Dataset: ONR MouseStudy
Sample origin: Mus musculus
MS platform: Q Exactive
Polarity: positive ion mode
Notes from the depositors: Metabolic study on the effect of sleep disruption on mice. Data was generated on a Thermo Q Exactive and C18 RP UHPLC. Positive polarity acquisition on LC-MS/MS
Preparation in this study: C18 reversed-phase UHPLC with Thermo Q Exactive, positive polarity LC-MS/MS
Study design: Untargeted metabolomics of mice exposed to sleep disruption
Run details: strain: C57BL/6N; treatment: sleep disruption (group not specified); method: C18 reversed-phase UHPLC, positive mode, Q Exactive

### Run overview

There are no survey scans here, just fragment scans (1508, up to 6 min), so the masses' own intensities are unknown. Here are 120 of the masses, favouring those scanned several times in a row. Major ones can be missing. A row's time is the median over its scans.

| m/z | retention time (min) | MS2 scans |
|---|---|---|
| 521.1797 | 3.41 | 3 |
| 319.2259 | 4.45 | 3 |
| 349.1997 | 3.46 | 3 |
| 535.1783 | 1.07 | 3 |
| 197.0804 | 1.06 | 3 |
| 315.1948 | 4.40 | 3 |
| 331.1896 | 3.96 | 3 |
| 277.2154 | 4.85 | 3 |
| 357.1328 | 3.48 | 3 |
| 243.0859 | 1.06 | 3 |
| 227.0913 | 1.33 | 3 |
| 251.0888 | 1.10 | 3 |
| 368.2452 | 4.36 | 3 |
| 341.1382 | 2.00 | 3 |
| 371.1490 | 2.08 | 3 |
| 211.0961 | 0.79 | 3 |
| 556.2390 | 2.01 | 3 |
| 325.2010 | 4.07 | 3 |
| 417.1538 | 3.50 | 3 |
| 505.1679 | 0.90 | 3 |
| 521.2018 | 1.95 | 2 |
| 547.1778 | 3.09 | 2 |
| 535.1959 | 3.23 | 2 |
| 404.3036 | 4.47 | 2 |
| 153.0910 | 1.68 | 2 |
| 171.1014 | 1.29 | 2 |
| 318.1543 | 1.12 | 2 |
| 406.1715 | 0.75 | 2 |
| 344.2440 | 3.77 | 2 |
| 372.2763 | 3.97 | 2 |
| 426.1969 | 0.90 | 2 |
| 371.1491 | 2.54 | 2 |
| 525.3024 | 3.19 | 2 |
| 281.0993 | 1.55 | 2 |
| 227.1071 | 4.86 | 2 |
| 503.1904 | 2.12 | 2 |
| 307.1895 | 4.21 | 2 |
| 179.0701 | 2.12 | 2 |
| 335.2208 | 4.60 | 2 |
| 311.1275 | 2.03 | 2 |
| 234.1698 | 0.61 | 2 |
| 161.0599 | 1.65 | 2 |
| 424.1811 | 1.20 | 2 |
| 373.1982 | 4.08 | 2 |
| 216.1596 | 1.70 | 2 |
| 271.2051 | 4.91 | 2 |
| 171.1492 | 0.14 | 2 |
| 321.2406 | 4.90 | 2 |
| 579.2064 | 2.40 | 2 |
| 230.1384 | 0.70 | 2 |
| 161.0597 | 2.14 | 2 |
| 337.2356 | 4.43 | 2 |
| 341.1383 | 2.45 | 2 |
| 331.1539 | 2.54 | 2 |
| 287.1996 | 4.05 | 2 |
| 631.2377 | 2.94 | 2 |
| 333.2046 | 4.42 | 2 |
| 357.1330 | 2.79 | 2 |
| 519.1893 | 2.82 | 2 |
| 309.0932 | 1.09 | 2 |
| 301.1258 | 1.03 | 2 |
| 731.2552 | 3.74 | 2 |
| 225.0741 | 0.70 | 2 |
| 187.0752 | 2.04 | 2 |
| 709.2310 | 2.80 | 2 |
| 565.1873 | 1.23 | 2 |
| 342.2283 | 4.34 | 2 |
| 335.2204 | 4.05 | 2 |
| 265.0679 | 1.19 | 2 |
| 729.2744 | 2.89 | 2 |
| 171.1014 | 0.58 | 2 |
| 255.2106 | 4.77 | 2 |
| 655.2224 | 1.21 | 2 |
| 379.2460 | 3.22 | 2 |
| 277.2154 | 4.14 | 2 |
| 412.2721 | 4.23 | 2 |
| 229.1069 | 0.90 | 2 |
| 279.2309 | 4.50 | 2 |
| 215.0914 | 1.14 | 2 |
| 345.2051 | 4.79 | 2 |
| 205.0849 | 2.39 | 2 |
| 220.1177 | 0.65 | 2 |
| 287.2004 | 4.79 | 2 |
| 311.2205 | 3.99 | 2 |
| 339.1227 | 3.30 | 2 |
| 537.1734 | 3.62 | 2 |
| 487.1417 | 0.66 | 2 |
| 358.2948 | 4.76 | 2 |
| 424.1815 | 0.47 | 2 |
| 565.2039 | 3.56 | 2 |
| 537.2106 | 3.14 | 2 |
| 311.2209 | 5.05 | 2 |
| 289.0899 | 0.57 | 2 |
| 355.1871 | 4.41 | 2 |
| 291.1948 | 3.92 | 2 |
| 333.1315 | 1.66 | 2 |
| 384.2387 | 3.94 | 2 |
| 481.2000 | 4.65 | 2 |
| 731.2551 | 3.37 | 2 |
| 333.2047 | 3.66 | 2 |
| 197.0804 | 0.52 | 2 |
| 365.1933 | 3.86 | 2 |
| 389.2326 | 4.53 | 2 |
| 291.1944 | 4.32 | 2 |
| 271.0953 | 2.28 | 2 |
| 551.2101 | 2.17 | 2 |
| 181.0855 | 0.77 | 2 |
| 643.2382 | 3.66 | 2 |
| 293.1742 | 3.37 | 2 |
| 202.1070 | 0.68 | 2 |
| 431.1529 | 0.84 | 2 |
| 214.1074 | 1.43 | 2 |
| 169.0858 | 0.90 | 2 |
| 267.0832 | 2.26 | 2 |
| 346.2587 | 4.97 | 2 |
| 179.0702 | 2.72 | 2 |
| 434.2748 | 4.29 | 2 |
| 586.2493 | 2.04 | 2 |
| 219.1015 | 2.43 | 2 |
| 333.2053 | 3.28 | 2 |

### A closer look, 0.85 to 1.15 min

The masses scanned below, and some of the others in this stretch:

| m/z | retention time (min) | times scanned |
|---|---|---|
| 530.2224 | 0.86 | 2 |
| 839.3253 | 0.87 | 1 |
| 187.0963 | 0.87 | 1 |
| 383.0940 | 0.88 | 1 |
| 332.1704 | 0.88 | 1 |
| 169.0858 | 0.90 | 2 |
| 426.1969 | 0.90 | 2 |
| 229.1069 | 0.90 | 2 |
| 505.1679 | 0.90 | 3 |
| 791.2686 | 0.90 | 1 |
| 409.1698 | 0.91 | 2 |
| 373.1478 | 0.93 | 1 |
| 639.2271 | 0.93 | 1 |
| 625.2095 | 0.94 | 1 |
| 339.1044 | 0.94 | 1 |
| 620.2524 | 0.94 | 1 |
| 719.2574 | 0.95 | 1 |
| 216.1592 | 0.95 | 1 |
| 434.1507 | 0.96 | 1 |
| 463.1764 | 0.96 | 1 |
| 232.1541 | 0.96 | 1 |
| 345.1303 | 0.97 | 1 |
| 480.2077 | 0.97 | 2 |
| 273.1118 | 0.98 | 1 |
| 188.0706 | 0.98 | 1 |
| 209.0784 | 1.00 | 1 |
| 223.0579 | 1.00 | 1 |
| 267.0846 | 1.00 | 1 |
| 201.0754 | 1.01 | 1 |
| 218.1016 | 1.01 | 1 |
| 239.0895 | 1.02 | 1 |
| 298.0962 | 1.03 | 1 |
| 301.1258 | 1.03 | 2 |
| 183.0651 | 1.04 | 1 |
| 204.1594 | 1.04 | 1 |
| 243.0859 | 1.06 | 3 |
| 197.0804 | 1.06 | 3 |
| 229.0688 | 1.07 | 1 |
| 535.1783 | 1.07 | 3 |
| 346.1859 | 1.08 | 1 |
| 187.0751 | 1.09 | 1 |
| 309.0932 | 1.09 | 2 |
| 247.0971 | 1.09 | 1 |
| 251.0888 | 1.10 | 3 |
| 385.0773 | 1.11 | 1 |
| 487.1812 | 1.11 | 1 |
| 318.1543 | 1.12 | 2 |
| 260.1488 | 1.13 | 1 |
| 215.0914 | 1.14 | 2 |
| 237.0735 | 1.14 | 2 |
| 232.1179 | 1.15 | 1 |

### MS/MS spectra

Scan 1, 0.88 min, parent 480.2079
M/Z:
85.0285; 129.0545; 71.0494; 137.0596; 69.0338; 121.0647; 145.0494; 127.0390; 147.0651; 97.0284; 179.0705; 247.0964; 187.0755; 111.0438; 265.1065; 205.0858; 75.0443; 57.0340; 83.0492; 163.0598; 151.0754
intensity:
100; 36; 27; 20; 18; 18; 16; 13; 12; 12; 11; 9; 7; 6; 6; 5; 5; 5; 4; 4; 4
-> Tentative: Verbasoside (C20H30O12, [M+NH4]+), O(C1OC(C)C(O)C(O)C1O)C1C(O)C(CO)OC(OCCc2ccc(O)c(O)c2)C1O, or a close isomer. (Organic oxygen compounds / Organooxygen compounds).
Assigned peaks: 247.0964 = C14H15O4+; 179.0705 = C10H11O3+; 147.0651 = C6H11O4+; 145.0494 = C6H9O4+; 129.0545 = C6H9O3+; 127.0390 = C6H7O3+; 111.0438 = C6H7O2+; 97.0284 = C5H5O2+; 85.0285 = C4H5O2+; 83.0492 = C5H7O+; 75.0443 = C3H7O2+; 71.0494 = C4H7O+; 69.0338 = C4H5O+

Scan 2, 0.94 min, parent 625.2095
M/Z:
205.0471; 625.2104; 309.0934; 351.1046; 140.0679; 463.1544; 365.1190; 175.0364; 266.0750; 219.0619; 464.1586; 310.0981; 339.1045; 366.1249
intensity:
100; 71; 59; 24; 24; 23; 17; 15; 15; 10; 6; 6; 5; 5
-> Likely formula C27H38O15 ([M+Na]+, ion C27H38NaO15+). (p = 0.94).
Possible structures for C27H38O15 [M+Na]+ (probability): COc1cc(C(O)C(CO)Oc2c(OC)cc(C(O)C(O)CO)cc2OC)ccc1OC1OC(CO)C(O)C(O)C1O (in silico) 20%; none of these 80%
Assigned peaks: 625.2104 = precursor; 365.1190 = C16H22NaO8+; 351.1046 = C15H20NaO8+; 339.1045 = C14H20NaO8+; 309.0934 = C13H18NaO7+; 266.0750 = C11H15NaO6+•; 219.0619 = C10H12NaO4+; 205.0471 = C9H10NaO4+; 175.0364 = C8H8NaO3+

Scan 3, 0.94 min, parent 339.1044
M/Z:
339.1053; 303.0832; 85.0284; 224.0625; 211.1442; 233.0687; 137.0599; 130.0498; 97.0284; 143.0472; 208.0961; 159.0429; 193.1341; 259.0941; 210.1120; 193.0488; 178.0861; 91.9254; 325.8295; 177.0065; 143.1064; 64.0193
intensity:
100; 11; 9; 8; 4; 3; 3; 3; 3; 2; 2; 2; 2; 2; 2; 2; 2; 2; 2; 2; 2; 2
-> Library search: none. No confident formula. Precursor loses 2 H2O to 303.0832, C6H12O6 to 159.0429. Low-mass fragments fit 130.0498 C5H8NO3+, 85.0284 C4H5O2+.

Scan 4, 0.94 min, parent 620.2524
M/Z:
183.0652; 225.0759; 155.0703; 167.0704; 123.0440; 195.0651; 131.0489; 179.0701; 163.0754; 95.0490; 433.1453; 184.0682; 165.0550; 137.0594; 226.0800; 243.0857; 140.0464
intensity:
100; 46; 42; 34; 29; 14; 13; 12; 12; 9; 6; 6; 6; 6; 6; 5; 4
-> Elutes with scan 2, and the two masses fit one molecule, C27H38O15, as [M+Na]+ there and [M+NH4]+ here. The ion is then C27H42NO15+.
Possible structures for C27H38O15 [M+NH4]+ (probability): COc1cc(C(O)C(CO)Oc2c(OC)cc(C(O)C(O)CO)cc2OC)ccc1OC1OC(CO)C(O)C(O)C1O (in silico) 9%; COc1cc(C(OC2OC(CO)C(O)C(O)C2O)C(CO)Oc2c(OC)cc(C(O)C(O)CO)cc2OC)ccc1O (in silico) 5%; none of these 86%
Assigned peaks: 243.0857 = C11H15O6+; 225.0759 = C11H13O5+; 195.0651 = C10H11O4+; 183.0652 = C9H11O4+; 179.0701 = C10H11O3+; 167.0704 = C9H11O3+; 165.0550 = C9H9O3+; 163.0754 = C10H11O2+; 155.0703 = C8H11O3+; 131.0489 = C9H7O+; 123.0440 = C7H7O2+; 95.0490 = C6H7O+

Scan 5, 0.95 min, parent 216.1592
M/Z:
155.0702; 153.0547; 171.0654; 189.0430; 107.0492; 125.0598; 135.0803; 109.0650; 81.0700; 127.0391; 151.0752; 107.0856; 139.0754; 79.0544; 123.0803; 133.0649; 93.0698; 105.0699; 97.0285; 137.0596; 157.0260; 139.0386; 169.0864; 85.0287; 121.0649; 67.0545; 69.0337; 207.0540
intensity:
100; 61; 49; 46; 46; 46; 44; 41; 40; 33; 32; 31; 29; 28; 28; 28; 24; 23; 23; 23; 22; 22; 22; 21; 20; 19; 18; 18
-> Tentative composition C11H22NO3+. Some main peaks are unassigned, so the spectrum may be mixed.

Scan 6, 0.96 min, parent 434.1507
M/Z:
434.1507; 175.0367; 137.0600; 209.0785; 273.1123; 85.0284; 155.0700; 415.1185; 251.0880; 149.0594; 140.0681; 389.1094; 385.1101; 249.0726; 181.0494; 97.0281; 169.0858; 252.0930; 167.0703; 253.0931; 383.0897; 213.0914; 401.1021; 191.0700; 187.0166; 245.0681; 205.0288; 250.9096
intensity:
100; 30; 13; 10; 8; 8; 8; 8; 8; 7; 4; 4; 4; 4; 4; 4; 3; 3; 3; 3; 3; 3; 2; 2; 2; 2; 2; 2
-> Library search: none. No confident formula. Low-mass fragments fit 85.0284 C4H5O2+.

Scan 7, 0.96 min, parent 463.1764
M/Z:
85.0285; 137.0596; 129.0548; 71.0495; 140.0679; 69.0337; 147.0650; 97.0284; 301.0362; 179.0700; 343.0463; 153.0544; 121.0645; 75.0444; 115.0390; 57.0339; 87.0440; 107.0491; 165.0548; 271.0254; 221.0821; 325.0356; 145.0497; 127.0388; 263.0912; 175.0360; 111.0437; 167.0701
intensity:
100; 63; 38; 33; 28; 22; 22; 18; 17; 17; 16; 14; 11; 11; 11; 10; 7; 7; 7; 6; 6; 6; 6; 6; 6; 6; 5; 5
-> Likely Forsythoside E, CC1OC(OCC2OC(OCCc3ccc(O)c(O)c3)C(O)C(O)C2O)C(O)C(O)C1O or a close isomer (C20H30O12, [M+H]+). (p = 0.82). Class: Organooxygen compounds.
Assigned peaks: 221.0821 = C12H13O4+; 179.0700 = C10H11O3+; 167.0701 = C9H11O3+; 165.0548 = C9H9O3+; 153.0544 = C8H9O3+; 147.0650 = C6H11O4+; 145.0497 = C6H9O4+; 129.0548 = C6H9O3+; 127.0388 = C6H7O3+; 115.0390 = C5H7O3+; 111.0437 = C6H7O2+; 107.0491 = C7H7O+; 97.0284 = C5H5O2+; 87.0440 = C4H7O2+; 85.0285 = C4H5O2+; 75.0444 = C3H7O2+; 71.0495 = C4H7O+; 69.0337 = C4H5O+; 57.0339 = C3H5O+

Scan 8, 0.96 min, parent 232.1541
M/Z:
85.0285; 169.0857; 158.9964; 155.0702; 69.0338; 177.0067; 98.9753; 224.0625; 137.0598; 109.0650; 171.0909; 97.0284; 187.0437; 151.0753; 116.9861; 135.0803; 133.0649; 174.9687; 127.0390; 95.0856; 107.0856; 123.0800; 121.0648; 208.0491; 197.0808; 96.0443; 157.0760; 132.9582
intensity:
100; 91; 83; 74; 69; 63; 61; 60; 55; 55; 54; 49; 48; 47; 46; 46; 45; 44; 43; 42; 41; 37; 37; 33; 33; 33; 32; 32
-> Tentative composition C11H22NO4+. (p = 0.82).
Assigned peaks: 169.0857 = C9H13O3+; 155.0702 = C8H11O3+; 151.0753 = C9H11O2+; 135.0803 = C9H11O+; 133.0649 = C9H9O+; 127.0390 = C6H7O3+; 123.0800 = C8H11O+; 109.0650 = C7H9O+; 107.0856 = C8H11+; 97.0284 = C5H5O2+; 95.0856 = C7H11+; 85.0285 = C4H5O2+; 69.0338 = C4H5O+

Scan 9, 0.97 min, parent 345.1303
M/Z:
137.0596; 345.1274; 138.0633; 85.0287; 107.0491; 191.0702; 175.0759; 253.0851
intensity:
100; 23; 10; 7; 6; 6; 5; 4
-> Likely formula C19H20O6 ([M+H]+, ion C19H21O6+). (p = 0.94).
Assigned peaks: 253.0851 = C16H13O3+; 191.0702 = C11H11O3+; 175.0759 = C11H11O2+; 107.0491 = C7H7O+; 85.0287 = C4H5O2+

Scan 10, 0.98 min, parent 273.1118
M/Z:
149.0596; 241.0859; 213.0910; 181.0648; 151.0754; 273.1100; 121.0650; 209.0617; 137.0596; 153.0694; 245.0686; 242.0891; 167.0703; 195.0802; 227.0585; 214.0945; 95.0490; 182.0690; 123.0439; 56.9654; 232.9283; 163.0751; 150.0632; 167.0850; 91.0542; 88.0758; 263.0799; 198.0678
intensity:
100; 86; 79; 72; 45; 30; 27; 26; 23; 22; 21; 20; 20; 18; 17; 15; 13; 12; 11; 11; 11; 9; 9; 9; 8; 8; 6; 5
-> Composition C16H17O4+; not identified further. (p = 1.00).
Assigned peaks: 273.1100 = precursor; 241.0859 = C15H13O3+; 213.0910 = C14H13O2+; 195.0802 = C14H11O+; 181.0648 = C13H9O+; 167.0850 = C13H11+; 167.0703 = C9H11O3+; 163.0751 = C10H11O2+; 153.0694 = C12H9+; 151.0754 = C9H11O2+; 149.0596 = C9H9O2+; 123.0439 = C7H7O2+; 95.0490 = C6H7O+; 91.0542 = C7H7+

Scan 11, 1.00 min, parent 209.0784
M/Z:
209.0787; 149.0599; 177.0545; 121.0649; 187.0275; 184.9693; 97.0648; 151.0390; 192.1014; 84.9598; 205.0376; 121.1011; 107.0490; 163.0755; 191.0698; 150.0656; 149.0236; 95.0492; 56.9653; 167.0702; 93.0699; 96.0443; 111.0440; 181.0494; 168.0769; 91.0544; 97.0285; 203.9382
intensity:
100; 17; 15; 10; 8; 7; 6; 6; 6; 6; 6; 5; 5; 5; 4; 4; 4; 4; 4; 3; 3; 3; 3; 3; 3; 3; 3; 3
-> Tentative composition C9H14NaO4+.

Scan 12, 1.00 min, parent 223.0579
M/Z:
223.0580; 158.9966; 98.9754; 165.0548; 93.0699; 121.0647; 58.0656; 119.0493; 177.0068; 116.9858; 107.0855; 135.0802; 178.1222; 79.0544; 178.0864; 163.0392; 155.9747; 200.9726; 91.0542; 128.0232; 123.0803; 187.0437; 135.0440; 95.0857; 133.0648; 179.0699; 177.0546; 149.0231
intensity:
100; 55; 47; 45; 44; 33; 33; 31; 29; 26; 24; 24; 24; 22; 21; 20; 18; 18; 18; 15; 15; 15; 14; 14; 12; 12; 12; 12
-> Likely formula C9H12O5 ([M+Na]+, ion C9H12NaO5+). Another ion of the same compound would help confirm this. (p = 0.79).
Assigned peaks: 223.0580 = precursor; 165.0548 = C9H9O3+; 163.0392 = C9H7O3+; 149.0231 = C8H5O3+; 135.0440 = C8H7O2+; 119.0493 = C8H7O+; 95.0857 = C7H11+; 93.0699 = C7H9+; 91.0542 = C7H7+; 79.0544 = C6H7+

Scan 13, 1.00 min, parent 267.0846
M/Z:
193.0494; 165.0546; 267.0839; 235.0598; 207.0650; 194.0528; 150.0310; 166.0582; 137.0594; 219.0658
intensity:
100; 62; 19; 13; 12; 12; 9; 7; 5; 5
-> Likely formula C13H14O6 ([M+H]+, ion C13H15O6+). (p = 0.73).
Possible structures for C13H14O6 [M+H]+ (probability): COC(=O)CC1OC(=O)c2c(OC)cc(OC)cc21 8%; COC(=O)CC1OC(=O)c2c1ccc(OC)c2OC (in silico) 6%; none of these 86%
Assigned peaks: 267.0839 = precursor; 235.0598 = C12H11O5+; 219.0658 = C12H11O4+; 207.0650 = C11H11O4+; 193.0494 = C10H9O4+; 165.0546 = C9H9O3+

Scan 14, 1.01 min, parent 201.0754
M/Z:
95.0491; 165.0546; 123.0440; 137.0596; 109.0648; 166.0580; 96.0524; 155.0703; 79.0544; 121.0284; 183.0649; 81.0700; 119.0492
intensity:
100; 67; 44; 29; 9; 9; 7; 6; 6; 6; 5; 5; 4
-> Elutes with scan 12, and the two masses fit one molecule, C9H12O5, as [M+Na]+ there and [M+H]+ here. That would make the ion C9H13O5+.
Assigned peaks: 183.0649 = C9H11O4+; 165.0546 = C9H9O3+; 155.0703 = C8H11O3+; 123.0440 = C7H7O2+; 121.0284 = C7H5O2+; 119.0492 = C8H7O+; 109.0648 = C7H9O+; 95.0491 = C6H7O+; 81.0700 = C6H9+; 79.0544 = C6H7+

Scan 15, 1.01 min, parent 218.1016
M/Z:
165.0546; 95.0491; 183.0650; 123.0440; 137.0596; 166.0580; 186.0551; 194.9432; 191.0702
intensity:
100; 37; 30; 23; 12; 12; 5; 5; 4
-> Appears at about the same time as scan 12, and together they fit one molecule, C9H12O5, as [M+Na]+ there and [M+NH4]+ here. The ion is then C9H16NO5+.
Assigned peaks: 183.0650 = C9H11O4+; 165.0546 = C9H9O3+; 123.0440 = C7H7O2+; 95.0491 = C6H7O+

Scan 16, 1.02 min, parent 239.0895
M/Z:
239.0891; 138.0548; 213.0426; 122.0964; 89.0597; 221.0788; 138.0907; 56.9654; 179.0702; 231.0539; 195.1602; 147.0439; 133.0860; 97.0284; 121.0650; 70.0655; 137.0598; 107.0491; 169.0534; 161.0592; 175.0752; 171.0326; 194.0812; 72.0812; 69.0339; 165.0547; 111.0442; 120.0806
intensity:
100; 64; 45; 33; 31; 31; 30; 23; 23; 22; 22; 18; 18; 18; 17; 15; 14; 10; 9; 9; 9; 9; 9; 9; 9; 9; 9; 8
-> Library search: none. No confident formula. Precursor loses H2O to 221.0788. Low-mass fragments fit 120.0806 C8H10N+, 89.0597 C4H9O2+, 72.0812 C4H10N+, 70.0655 C4H8N+, 69.0339 C4H5O+. Commonly read as 89.0597 (polyethylene glycol unit), 70.0655 (proline immonium), though other structures fit.

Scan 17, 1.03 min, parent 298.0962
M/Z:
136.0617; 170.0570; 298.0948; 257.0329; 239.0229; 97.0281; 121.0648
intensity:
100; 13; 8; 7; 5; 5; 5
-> [M+H]+ of C11H15N5O3S, probably 5'-methylthioadenosine, CSCC1OC(n2cnc3c(N)ncnc32)C(O)C1O. (p = 0.79).
Possible structures for C11H15N5O3S [M+H]+ (probability): 5'-methylthioadenosine, CSCC1OC(n2cnc3c(N)ncnc32)C(O)C1O 79%; none of these 21%
Assigned peaks: 298.0948 = precursor; 239.0229 = C8H7N4O3S+; 170.0570 = C6H8N3O3+; 136.0617 = C5H6N5+ protonated adenine; 97.0281 = C5H5O2+

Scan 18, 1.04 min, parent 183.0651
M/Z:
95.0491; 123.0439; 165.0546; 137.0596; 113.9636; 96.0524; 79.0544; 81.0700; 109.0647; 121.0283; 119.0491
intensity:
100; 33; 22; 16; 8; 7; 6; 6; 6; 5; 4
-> Composition C9H11O4+; not identified further. (p = 1.00).
Assigned peaks: 165.0546 = C9H9O3+; 123.0439 = C7H7O2+; 121.0283 = C7H5O2+; 119.0491 = C8H7O+; 109.0647 = C7H9O+; 95.0491 = C6H7O+; 81.0700 = C6H9+; 79.0544 = C6H7+

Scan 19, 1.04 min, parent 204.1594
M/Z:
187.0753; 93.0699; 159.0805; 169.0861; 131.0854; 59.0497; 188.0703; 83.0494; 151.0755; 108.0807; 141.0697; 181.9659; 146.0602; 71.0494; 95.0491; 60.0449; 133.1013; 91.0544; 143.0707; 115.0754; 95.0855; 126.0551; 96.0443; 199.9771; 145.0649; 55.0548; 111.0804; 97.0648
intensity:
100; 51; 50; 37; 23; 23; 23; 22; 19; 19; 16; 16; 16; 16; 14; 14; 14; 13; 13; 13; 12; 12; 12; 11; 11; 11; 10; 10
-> Likely formula C10H18O3 ([M+NH4]+, ion C10H22NO3+). Some main peaks are unassigned, so the spectrum may be mixed.

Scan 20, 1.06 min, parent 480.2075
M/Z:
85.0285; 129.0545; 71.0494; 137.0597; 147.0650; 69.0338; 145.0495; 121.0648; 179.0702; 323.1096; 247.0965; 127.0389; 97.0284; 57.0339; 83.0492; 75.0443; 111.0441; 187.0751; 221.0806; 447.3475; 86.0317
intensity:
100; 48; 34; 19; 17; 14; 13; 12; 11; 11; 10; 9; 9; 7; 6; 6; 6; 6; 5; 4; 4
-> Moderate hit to Verbasoside, CC1OC(OC2C(O)C(CO)OC(OCCc3ccc(O)c(O)c3)C2O)C(O)C(O)C1O; C20H30O12 as [M+NH4]+. The formula is firmer than the structure.
Assigned peaks: 247.0965 = C14H15O4+; 221.0806 = C12H13O4+; 179.0702 = C10H11O3+; 147.0650 = C6H11O4+; 145.0495 = C6H9O4+; 129.0545 = C6H9O3+; 127.0389 = C6H7O3+; 111.0441 = C6H7O2+; 97.0284 = C5H5O2+; 85.0285 = C4H5O2+; 83.0492 = C5H7O+; 75.0443 = C3H7O2+; 71.0494 = C4H7O+; 69.0338 = C4H5O+

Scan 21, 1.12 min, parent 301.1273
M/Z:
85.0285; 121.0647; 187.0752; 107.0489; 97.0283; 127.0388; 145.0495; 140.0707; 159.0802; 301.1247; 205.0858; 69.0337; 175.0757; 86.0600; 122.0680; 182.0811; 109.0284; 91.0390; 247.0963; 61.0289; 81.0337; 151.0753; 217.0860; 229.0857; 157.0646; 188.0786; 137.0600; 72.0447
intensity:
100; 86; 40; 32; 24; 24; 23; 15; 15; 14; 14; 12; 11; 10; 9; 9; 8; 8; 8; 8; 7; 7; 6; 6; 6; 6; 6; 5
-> Formula C14H20O7, ion [M+H]+. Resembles Salidroside (OCC1OC(OCCc2ccc(O)cc2)C(O)C(O)C1O) but not peak for peak; possibly an isomer. Class: Organic oxygen compounds > Organooxygen compounds.
Assigned peaks: 301.1247 = precursor; 229.0857 = C14H13O3+; 217.0860 = C13H13O3+; 205.0858 = C12H13O3+; 187.0752 = C12H11O2+; 175.0757 = C11H11O2+; 159.0802 = C11H11O+; 157.0646 = C11H9O+; 151.0753 = C9H11O2+; 145.0495 = C6H9O4+; 127.0388 = C6H7O3+; 109.0284 = C6H5O2+; 97.0283 = C5H5O2+; 91.0390 = C3H7O3+; 85.0285 = C4H5O2+; 81.0337 = C5H5O+; 69.0337 = C4H5O+; 61.0289 = C2H5O2+

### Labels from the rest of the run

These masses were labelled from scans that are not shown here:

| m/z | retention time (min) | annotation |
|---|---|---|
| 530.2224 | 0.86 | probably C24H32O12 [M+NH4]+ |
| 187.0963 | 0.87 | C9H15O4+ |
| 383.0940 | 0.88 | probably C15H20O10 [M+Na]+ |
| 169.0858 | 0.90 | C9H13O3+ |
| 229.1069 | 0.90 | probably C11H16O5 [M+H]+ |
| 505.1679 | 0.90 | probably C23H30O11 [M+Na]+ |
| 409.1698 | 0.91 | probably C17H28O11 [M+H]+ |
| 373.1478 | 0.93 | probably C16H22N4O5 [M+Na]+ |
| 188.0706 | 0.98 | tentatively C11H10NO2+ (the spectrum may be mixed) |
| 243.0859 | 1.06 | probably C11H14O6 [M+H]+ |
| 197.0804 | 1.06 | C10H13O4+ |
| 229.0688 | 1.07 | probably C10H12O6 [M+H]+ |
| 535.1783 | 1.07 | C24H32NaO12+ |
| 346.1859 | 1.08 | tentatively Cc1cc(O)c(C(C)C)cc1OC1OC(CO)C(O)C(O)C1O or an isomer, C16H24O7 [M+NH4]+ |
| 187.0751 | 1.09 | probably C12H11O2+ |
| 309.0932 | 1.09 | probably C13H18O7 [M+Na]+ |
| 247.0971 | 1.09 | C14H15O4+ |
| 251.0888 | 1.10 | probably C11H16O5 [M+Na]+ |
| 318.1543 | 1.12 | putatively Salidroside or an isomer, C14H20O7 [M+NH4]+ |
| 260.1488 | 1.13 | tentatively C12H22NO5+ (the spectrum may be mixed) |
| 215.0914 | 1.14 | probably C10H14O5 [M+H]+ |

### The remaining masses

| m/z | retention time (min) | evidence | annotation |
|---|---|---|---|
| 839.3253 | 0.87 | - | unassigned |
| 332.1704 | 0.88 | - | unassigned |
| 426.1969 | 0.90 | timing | probably [M+NH4]+ of the molecule that gives 409.1698 (C17H28O11) |
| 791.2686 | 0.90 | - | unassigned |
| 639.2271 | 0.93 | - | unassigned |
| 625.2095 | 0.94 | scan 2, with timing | probably [M+Na]+ of the molecule that gives 620.2524 (C27H38O15) |
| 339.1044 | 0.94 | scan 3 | unassigned |
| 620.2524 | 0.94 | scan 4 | probably C27H38O15 [M+NH4]+ |
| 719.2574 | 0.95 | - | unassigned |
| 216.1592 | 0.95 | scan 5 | tentatively C11H22NO3+ (the spectrum may be mixed) |
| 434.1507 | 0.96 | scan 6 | unassigned |
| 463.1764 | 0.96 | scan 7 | likely Forsythoside E or an isomer, C20H30O12 [M+H]+ |
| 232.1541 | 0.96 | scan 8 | tentatively C11H22NO4+ |
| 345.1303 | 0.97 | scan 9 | probably C19H20O6 [M+H]+ |
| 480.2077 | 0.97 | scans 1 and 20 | tentatively Verbasoside or an isomer, C20H30O12 [M+NH4]+ |
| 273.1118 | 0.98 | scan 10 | C16H17O4+ |
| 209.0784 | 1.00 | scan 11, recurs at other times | tentatively C9H14NaO4+ (perhaps background, or a peak's tail) |
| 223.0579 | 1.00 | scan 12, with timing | probably [M+Na]+ of the molecule that gives 201.0754 (C9H12O5) |
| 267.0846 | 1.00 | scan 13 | probably C13H14O6 [M+H]+ |
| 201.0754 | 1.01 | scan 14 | probably C9H12O5 [M+H]+ |
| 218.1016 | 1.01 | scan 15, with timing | probably [M+NH4]+ of the molecule that gives 201.0754 (C9H12O5) |
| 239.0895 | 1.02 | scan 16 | unassigned |
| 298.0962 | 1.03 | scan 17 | likely 5'-methylthioadenosine, C11H15N5O3S [M+H]+ |
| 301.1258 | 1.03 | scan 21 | tentatively Salidroside or an isomer, C14H20O7 [M+H]+ |
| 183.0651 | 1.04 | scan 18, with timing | probably [M+H-H2O]+ of the molecule that gives 201.0754 (C9H12O5) |
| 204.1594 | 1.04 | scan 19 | probably C10H18O3 [M+NH4]+ (the spectrum may be mixed) |
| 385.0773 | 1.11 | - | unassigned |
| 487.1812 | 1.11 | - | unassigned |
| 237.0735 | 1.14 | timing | probably [M+Na]+ of the molecule that gives 215.0914 (C10H14O5) |
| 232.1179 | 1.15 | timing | probably [M+NH4]+ of the molecule that gives 215.0914 (C10H14O5) |

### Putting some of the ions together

- At 0.91 min, 2 masses probably come from one molecule, C17H28O11: 409.1698 [M+H]+ and 426.1969 [M+NH4]+.
- At 0.94 min, 2 masses probably come from one molecule, C27H38O15: 620.2524 [M+NH4]+ and 625.2095 [M+Na]+.
- At 1.01 min, 4 masses probably come from one molecule, C9H12O5: 201.0754 [M+H]+, 223.0579 [M+Na]+, 218.1016 [M+NH4]+ and 183.0651 [M+H-H2O]+.
- At 1.14 min, 3 masses probably come from one molecule, C10H14O5: 215.0914 [M+H]+, 237.0735 [M+Na]+ and 232.1179 [M+NH4]+.